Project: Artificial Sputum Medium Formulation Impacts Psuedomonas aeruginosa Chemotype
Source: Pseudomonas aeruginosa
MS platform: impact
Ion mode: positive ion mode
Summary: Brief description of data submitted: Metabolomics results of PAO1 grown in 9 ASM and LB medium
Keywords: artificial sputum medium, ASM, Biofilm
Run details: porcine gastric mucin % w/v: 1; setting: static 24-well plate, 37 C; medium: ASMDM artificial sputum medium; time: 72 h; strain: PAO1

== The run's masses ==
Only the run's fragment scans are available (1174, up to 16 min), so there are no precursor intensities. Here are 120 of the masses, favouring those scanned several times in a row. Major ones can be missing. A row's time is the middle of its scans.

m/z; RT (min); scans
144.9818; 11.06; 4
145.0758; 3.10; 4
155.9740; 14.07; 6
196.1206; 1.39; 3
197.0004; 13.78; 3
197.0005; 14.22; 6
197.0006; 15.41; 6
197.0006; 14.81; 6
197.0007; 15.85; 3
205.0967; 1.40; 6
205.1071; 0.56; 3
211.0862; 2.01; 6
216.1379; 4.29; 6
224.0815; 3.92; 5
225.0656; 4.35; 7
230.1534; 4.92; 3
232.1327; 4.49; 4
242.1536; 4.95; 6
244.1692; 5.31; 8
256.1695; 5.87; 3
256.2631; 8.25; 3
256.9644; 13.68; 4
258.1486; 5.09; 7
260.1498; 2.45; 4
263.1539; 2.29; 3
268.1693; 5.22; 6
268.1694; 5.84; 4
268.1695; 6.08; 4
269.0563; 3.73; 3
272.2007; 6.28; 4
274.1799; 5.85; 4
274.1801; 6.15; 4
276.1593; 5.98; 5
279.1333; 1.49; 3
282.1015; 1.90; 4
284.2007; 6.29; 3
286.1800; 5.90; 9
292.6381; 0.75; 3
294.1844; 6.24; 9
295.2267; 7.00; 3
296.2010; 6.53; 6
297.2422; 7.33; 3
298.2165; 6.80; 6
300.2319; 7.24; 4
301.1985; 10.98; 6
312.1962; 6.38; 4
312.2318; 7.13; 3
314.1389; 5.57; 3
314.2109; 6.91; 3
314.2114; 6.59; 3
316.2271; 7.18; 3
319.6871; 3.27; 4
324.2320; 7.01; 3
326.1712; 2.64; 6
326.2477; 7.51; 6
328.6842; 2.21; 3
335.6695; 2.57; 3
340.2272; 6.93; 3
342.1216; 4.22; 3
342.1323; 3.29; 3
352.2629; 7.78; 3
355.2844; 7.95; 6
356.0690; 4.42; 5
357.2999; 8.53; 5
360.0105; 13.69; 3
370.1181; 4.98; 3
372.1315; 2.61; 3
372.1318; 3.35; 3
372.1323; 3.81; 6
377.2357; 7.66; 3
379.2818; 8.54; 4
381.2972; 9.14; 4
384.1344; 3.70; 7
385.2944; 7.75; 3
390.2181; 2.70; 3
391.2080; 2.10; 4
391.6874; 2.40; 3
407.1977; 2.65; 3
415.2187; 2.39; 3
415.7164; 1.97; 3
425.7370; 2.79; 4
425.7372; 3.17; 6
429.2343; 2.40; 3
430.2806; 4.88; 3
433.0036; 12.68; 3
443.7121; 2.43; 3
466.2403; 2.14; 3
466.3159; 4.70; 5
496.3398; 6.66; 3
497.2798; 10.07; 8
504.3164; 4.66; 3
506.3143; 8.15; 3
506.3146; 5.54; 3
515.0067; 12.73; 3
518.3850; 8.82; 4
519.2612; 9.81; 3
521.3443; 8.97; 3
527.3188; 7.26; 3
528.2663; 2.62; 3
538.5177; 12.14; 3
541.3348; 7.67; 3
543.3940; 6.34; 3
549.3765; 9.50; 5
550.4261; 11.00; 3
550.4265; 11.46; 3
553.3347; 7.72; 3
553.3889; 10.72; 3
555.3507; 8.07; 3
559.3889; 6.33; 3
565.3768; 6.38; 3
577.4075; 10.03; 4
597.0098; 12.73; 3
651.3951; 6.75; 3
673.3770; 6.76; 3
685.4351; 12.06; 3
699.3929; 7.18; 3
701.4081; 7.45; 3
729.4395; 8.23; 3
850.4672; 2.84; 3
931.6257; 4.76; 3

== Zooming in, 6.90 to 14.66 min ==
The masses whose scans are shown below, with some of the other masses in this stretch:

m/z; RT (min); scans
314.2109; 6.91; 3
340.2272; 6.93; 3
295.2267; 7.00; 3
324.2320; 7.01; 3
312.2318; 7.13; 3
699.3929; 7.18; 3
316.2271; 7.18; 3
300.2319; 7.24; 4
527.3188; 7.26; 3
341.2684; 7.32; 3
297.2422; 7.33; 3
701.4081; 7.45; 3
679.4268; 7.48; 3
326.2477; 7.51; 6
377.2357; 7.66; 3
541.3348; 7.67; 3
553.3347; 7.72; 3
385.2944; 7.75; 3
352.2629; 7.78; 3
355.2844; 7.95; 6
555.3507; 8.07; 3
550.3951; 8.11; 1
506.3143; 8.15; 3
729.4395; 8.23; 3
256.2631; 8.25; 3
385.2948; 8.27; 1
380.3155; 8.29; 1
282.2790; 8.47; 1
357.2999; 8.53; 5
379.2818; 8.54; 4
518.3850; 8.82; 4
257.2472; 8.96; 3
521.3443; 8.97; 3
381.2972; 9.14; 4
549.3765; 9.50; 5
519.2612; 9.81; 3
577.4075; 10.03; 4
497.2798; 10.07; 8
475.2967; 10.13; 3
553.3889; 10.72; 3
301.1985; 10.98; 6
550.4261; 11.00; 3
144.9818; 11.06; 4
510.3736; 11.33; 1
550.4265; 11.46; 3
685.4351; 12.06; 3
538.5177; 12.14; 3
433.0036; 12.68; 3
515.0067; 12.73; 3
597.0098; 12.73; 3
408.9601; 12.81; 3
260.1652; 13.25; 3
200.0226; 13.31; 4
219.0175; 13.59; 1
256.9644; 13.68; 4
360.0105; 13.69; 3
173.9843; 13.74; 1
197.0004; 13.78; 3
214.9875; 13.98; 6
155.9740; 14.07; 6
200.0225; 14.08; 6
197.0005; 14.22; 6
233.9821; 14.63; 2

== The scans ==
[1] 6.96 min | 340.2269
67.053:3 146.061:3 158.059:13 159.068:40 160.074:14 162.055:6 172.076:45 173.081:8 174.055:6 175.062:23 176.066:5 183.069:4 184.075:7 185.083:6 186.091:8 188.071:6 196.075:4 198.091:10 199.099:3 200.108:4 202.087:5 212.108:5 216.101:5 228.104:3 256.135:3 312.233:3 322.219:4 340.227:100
C22H30NO2+; most likely C22H29NO2 as [M+H]+. No structure assigned. Confidence 0.93.
Peaks:
  158.059 C10H8NO+
  159.068 C10H9NO+•
  162.055 C9H8NO2+
  172.076 C11H10NO+
  174.055 C10H8NO2+
  175.062 C10H9NO2+•
  184.075 C12H10NO+
  185.083 C12H11NO+•
  186.091 C12H12NO+
  188.071 C11H10NO2+
  196.075 C13H10NO+
  198.091 C13H12NO+
  202.087 C12H12NO2+
  212.108 C14H14NO+
  216.101 C13H14NO2+
  340.227 precursor
Ranked candidates for C22H29NO2 [M+H]+:
  CCCCCC=CCC=CCCCc1cc(O)c2ccccc2[n+]1[O-] (in silico), p=0.11
  not listed, p=0.89

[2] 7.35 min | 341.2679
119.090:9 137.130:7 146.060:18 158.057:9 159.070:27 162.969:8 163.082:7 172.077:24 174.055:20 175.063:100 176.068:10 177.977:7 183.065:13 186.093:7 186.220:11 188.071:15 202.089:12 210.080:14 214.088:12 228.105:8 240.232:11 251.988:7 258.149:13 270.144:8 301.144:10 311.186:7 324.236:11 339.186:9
Unassigned.

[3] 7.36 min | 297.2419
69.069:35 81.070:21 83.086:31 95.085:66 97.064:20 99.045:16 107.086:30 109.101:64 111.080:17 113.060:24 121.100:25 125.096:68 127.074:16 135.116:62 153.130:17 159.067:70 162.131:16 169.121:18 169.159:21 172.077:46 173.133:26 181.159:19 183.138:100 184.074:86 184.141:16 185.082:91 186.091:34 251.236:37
Precursor loses CH2O2 to 251.236. Fragments with one fitting formula: 169.159 C11H21O+, 135.116 C10H15+, 125.096 C8H13O+, 113.060 C6H9O2+, 111.080 C7H11O+, 109.101 C8H13+, 97.064 C6H9O+, 95.085 C7H11+, 81.070 C6H9+.

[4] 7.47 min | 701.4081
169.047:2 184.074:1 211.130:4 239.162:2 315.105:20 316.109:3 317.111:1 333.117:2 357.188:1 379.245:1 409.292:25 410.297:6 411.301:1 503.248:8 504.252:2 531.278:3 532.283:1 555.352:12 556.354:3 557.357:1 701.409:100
[M+Na]+ of C34H62O13; a weak lead is CCCCCCCCCC(CC(=O)O)OC(=O)CC(CCCCCCC)OC1OC(C)C(O)C(O)C1OC1OC(C)C(O)C(O)C1O or something close to it. Confidence 0.52.
Peaks:
  169.047 C6H10NaO4+
  211.130 C10H20NaO3+
  239.162 C12H24NaO3+
  315.105 C12H20NaO8+
  333.117 C14H21O9+
  357.188 C16H30NaO7+
  409.292 C22H42NaO5+
  503.248 C24H39O11+
  555.352 C30H51O9+
  701.409 precursor
Ranked candidates for C34H62O13 [M+Na]+:
  CCCCCCCCCC(CC(=O)O)OC(=O)CC(CCCCCCC)OC1OC(C)C(O)C(O)C1OC1OC(C)C(O)C(O)C1O, p=0.38
  not listed, p=0.62

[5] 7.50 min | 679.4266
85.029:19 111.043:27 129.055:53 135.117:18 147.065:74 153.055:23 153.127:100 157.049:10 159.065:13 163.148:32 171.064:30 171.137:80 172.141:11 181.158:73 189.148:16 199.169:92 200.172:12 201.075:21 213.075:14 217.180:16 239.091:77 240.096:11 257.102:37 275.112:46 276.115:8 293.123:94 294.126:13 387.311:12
Elutes with scan 4, and the two masses fit one molecule, C34H62O13, as [M+Na]+ there and [M+H]+ here. From this scan alone: [M+H]+ of C34H62O13; a weak lead is CCCCCCCCCC(CC(=O)OC(CCCCCCC)CC(=O)O)OC1OC(C)C(O)C(O)C1OC1OC(C)C(O)C(O)C1O or something close to it. Confidence 0.52.
Peaks:
  85.029 C4H5O2+
  111.043 C6H7O2+
  129.055 C6H9O3+
  135.117 C10H15+
  147.065 C6H11O4+
  153.055 C8H9O3+
  153.127 C10H17O+
  157.049 C7H9O4+
  159.065 C7H11O4+
  163.148 C12H19+
  171.064 C8H11O4+
  171.137 C10H19O2+
  181.158 C12H21O+
  189.148 C10H21O3+
  199.169 C12H23O2+
  201.075 C9H13O5+
  213.075 C10H13O5+
  217.180 C12H25O3+
  239.091 C12H15O5+
  257.102 C12H17O6+
  275.112 C12H19O7+
  293.123 C12H21O8+
  387.311 C22H43O5+
Ranked candidates for C34H62O13 [M+H]+:
  CCCCCCCCCC(CC(=O)OC(CCCCCCC)CC(=O)O)OC1OC(C)C(O)C(O)C1OC1OC(C)C(O)C(O)C1O, p=0.18
  CCCCCCCCCC(CC(=O)O)OC(=O)CC(CCCCCCC)OC1OC(C)C(O)C(O)C1OC1OC(C)C(O)C(O)C1O, p=0.14
  not listed, p=0.68

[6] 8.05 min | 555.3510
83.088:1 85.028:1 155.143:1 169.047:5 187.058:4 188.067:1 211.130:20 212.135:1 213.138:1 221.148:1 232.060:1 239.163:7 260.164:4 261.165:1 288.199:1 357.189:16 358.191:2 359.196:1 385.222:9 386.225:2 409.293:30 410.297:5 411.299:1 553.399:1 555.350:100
[M+Na]+ of C28H52O9; a weak lead is CCCCCCCCCC(CC(=O)O)OC(=O)CC(CCCCCCC)OC1OC(C)C(O)C(O)C1O or something close to it. Confidence 0.52.
Peaks:
  169.047 C6H10NaO4+
  211.130 C10H20NaO3+
  357.189 C16H30NaO7+
  385.222 C20H33O7+
  409.293 C24H41O5+
  555.350 precursor
Ranked candidates for C28H52O9 [M+Na]+:
  CCCCCCCCCC(CC(=O)O)OC(=O)CC(CCCCCCC)OC1OC(C)C(O)C(O)C1O, p=0.40
  CCCCCCCCCC(CC(=O)OC(CCCCCCC)CC(=O)O)OC1OC(C)C(O)C(O)C1O, p=0.15
  not listed, p=0.45

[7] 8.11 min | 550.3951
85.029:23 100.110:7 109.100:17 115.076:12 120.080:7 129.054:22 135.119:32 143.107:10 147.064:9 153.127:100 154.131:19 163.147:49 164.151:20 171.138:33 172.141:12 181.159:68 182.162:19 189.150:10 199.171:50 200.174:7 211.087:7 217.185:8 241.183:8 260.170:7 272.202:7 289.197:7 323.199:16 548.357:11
Comes out with scan 6, and together they fit one molecule, C28H52O9, as [M+Na]+ there and [M+NH4]+ here. So this ion is probably C28H56NO9+.
Peaks:
  85.029 C4H5O2+
  129.054 C6H9O3+
  143.107 C8H15O2+
  147.064 C6H11O4+
  153.127 C10H17O+
  163.147 C12H19+
  171.138 C10H19O2+
  181.159 C12H21O+
  189.150 C13H19N+•

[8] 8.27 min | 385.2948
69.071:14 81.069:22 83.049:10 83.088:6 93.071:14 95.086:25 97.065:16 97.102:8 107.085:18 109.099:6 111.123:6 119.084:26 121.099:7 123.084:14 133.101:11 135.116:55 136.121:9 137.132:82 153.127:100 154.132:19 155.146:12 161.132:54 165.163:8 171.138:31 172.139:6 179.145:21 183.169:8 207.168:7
Tentative composition C22H41O5+. Confidence 0.72.
Peaks:
  81.069 C6H9+
  83.049 C5H7O+
  95.086 C7H11+
  97.065 C6H9O+
  97.102 C7H13+
  107.085 C8H11+
  133.101 C10H13+
  135.116 C10H15+
  137.132 C10H17+
  153.127 C10H17O+
  161.132 C12H17+
  165.163 C12H21+
  171.138 C10H19O2+

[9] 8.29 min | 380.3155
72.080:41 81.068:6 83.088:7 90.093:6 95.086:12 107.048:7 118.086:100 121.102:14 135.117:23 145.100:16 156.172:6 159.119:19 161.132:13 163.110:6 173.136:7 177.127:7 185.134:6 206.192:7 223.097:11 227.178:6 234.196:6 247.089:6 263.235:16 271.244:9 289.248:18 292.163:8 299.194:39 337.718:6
A weak lead: FA 18:2 amide of valine, C23H41NO3, [M+H]+. Confidence 0.61.
Peaks:
  72.080 C4H10N+
  95.086 C7H11+
  107.048 C7H7O+
  118.086 C5H12NO2+
  121.102 C9H13+
  135.117 C10H15+
  161.132 C12H17+
  177.127 C12H17O+

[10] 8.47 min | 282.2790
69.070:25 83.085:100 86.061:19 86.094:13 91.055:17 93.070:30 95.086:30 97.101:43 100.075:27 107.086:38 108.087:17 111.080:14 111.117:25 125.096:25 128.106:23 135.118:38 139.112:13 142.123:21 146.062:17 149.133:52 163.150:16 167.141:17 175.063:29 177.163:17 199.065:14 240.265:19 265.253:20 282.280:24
Ion formula C18H36NO+; adduct and structure open. Confidence 0.99.
Peaks:
  69.070 C5H9+
  83.085 C6H11+
  86.061 C4H8NO+
  93.070 C7H9+
  95.086 C7H11+
  97.101 C7H13+
  100.075 C5H10NO+
  107.086 C8H11+
  111.080 C7H11O+
  111.117 C8H15+
  125.096 C8H13O+
  128.106 C7H14NO+
  139.112 C9H15O+
  142.123 C8H16NO+
  149.133 C11H17+
  265.253 C18H33O+
  282.280 precursor

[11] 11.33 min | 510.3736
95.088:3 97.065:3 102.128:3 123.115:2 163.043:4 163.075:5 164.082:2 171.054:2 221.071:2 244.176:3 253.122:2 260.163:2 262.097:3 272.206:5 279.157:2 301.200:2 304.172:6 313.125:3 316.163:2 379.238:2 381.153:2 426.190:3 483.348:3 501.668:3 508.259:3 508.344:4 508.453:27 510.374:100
Fragments with one fitting formula: 102.128 C6H16N+, 97.065 C6H9O+.

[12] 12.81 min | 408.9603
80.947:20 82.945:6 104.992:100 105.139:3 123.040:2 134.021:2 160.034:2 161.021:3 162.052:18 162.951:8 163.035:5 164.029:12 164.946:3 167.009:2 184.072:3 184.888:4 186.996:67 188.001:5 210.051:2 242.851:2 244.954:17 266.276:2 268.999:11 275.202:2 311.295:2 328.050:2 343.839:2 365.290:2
Reads as salt cluster ion (C8H12O8ClNa6+). Confidence 0.94.

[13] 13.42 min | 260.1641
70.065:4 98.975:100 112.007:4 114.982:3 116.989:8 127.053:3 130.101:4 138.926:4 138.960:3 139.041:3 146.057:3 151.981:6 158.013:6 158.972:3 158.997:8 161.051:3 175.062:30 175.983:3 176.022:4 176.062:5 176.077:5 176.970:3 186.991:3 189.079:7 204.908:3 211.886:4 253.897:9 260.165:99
Tentative composition C16H22NO2+.

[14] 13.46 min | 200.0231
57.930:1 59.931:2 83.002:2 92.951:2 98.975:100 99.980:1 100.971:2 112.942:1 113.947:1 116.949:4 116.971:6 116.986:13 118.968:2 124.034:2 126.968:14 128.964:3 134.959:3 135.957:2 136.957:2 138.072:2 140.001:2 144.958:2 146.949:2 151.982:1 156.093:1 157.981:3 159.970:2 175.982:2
Reads as inorganic or metal-containing ion. Confidence 0.80.

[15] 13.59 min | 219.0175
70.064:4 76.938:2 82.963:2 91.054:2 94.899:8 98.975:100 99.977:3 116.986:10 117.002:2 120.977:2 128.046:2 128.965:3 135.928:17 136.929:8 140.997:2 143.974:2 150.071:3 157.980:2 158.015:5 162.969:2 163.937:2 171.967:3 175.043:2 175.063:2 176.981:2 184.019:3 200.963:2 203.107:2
Reads as inorganic or metal-containing ion. Confidence 0.80.

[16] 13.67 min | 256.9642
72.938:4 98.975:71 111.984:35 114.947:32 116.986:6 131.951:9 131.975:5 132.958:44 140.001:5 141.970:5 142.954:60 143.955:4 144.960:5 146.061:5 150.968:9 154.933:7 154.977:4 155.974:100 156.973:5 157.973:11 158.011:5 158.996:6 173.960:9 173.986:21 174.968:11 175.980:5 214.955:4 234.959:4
Reads as inorganic or metal-containing ion. Confidence 0.80.

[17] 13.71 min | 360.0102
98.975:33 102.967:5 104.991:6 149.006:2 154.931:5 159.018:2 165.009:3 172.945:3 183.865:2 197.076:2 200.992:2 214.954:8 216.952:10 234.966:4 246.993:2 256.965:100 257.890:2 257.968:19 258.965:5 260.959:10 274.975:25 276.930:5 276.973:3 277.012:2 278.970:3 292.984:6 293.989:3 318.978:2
Reads as inorganic or metal-containing ion. Confidence 0.80.

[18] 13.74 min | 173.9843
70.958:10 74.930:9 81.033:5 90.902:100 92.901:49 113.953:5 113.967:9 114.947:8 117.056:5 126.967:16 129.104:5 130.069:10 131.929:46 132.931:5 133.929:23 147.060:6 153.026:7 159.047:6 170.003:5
Reads as inorganic or metal-containing ion. Confidence 0.80.

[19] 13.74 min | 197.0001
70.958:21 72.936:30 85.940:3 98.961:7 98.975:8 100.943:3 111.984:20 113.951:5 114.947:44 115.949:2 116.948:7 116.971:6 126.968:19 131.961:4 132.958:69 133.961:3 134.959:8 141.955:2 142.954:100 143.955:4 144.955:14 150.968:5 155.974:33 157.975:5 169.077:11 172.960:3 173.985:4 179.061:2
Reads as inorganic or metal-containing ion. Confidence 0.80.

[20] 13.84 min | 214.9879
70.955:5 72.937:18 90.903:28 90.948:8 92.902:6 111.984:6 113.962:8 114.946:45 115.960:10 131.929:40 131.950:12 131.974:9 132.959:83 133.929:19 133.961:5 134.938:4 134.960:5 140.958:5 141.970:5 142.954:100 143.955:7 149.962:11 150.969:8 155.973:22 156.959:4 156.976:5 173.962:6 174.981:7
Reads as inorganic or metal-containing ion. Confidence 0.80.

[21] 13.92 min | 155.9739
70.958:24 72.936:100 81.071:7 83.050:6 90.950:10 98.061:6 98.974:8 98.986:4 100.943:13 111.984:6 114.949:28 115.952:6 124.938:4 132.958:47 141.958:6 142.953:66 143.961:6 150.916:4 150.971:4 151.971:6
Reads as inorganic or metal-containing ion. Confidence 0.80.

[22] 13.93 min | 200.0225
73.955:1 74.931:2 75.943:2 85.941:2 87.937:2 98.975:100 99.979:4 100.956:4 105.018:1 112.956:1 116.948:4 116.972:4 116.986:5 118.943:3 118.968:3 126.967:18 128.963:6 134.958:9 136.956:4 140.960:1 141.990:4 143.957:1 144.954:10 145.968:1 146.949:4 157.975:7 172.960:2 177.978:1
Reads as inorganic or metal-containing ion. Confidence 0.80.

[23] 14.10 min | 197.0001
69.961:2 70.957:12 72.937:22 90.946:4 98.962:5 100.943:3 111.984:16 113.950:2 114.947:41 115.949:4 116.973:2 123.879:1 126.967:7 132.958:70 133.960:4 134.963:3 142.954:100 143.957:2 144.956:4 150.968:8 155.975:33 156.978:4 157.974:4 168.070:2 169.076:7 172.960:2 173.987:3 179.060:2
Reads as inorganic or metal-containing ion. Confidence 0.80.

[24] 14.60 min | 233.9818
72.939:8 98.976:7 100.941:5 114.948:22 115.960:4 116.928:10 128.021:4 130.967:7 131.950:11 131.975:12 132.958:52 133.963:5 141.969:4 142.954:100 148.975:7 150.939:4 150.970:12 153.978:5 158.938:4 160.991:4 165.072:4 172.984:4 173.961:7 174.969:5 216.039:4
Reads as inorganic or metal-containing ion. Confidence 0.80.

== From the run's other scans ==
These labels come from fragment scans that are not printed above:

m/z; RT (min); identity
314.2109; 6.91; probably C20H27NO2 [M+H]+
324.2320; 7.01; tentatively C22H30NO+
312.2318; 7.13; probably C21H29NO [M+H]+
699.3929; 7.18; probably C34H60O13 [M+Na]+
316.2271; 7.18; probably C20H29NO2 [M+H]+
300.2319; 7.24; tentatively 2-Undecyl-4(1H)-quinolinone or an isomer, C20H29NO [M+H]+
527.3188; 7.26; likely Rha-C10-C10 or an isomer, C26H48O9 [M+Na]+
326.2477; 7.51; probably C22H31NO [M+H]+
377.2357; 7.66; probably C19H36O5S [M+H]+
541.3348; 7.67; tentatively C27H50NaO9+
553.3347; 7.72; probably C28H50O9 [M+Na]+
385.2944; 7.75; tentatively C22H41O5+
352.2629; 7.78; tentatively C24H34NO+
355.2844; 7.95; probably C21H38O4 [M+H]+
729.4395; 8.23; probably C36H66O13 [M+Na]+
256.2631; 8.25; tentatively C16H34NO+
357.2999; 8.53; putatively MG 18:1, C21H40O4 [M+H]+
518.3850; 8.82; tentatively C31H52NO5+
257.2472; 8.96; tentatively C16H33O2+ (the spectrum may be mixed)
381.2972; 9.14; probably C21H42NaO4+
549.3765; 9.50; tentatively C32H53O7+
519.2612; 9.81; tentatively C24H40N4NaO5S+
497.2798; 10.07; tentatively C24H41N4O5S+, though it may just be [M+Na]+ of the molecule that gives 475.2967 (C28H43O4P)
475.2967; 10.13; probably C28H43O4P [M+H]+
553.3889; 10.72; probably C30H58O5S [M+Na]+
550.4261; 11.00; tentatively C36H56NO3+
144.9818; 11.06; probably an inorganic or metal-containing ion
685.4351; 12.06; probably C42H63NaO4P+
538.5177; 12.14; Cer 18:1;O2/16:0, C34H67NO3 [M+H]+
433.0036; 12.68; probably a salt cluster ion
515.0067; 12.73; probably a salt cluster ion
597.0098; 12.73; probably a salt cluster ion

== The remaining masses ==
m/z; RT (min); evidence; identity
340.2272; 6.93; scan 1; probably C22H29NO2 [M+H]+
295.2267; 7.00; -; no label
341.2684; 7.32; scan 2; no label
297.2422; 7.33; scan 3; no label
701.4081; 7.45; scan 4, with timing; tentatively CCCCCCCCCC(CC(=O)O)OC(=O)CC(CCCCCCC)OC1OC(C)C(O)C(O)C1OC1OC(C)C(O)C(O)C1O or an isomer, C34H62O13 [M+Na]+, though it may just be [M+Na]+ of the molecule that gives 679.4268 (C34H62O13)
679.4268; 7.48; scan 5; tentatively CCCCCCCCCC(CC(=O)OC(CCCCCCC)CC(=O)O)OC1OC(C)C(O)C(O)C1OC1OC(C)C(O)C(O)C1O or an isomer, C34H62O13 [M+H]+
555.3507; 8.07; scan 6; tentatively CCCCCCCCCC(CC(=O)O)OC(=O)CC(CCCCCCC)OC1OC(C)C(O)C(O)C1O or an isomer, C28H52O9 [M+Na]+
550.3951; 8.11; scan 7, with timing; probably [M+NH4]+ of the molecule that gives 555.3507 (C28H52O9)
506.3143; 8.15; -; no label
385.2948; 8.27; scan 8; tentatively C22H41O5+
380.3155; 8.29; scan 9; tentatively FA 18:2 amide of valine, C23H41NO3 [M+H]+
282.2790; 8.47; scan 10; C18H36NO+
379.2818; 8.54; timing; probably [M+Na]+ of the molecule that gives 357.2999 (putatively MG 18:1)
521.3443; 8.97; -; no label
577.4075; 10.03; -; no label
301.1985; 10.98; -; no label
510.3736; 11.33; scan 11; no label
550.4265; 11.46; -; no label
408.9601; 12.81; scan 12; probably a salt cluster ion
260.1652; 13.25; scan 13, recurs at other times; tentatively C16H22NO2+ (perhaps background, or a peak's tail)
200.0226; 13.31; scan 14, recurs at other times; probably an inorganic or metal-containing ion (perhaps background, or a peak's tail)
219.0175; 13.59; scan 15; probably an inorganic or metal-containing ion
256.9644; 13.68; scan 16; probably an inorganic or metal-containing ion
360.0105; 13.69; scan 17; probably an inorganic or metal-containing ion
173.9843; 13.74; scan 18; probably an inorganic or metal-containing ion
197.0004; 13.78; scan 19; probably an inorganic or metal-containing ion
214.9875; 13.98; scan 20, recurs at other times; probably an inorganic or metal-containing ion (perhaps background, or a peak's tail)
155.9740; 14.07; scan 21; probably an inorganic or metal-containing ion
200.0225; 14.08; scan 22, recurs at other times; probably an inorganic or metal-containing ion (perhaps background, or a peak's tail)
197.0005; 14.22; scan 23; probably an inorganic or metal-containing ion
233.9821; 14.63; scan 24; probably an inorganic or metal-containing ion

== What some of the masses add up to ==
- At 8.07 min, 2 masses probably come from one molecule, tentatively CCCCCCCCCC(CC(=O)O)OC(=O)CC(CCCCCCC)OC1OC(C)C(O)C(O)C1O or an isomer (C28H52O9): 555.3507 [M+Na]+ and 550.3951 [M+NH4]+.
- At 8.53 min, 2 masses probably come from one molecule, putatively MG 18:1 (C21H40O4): 357.2999 [M+H]+ and 379.2818 [M+Na]+.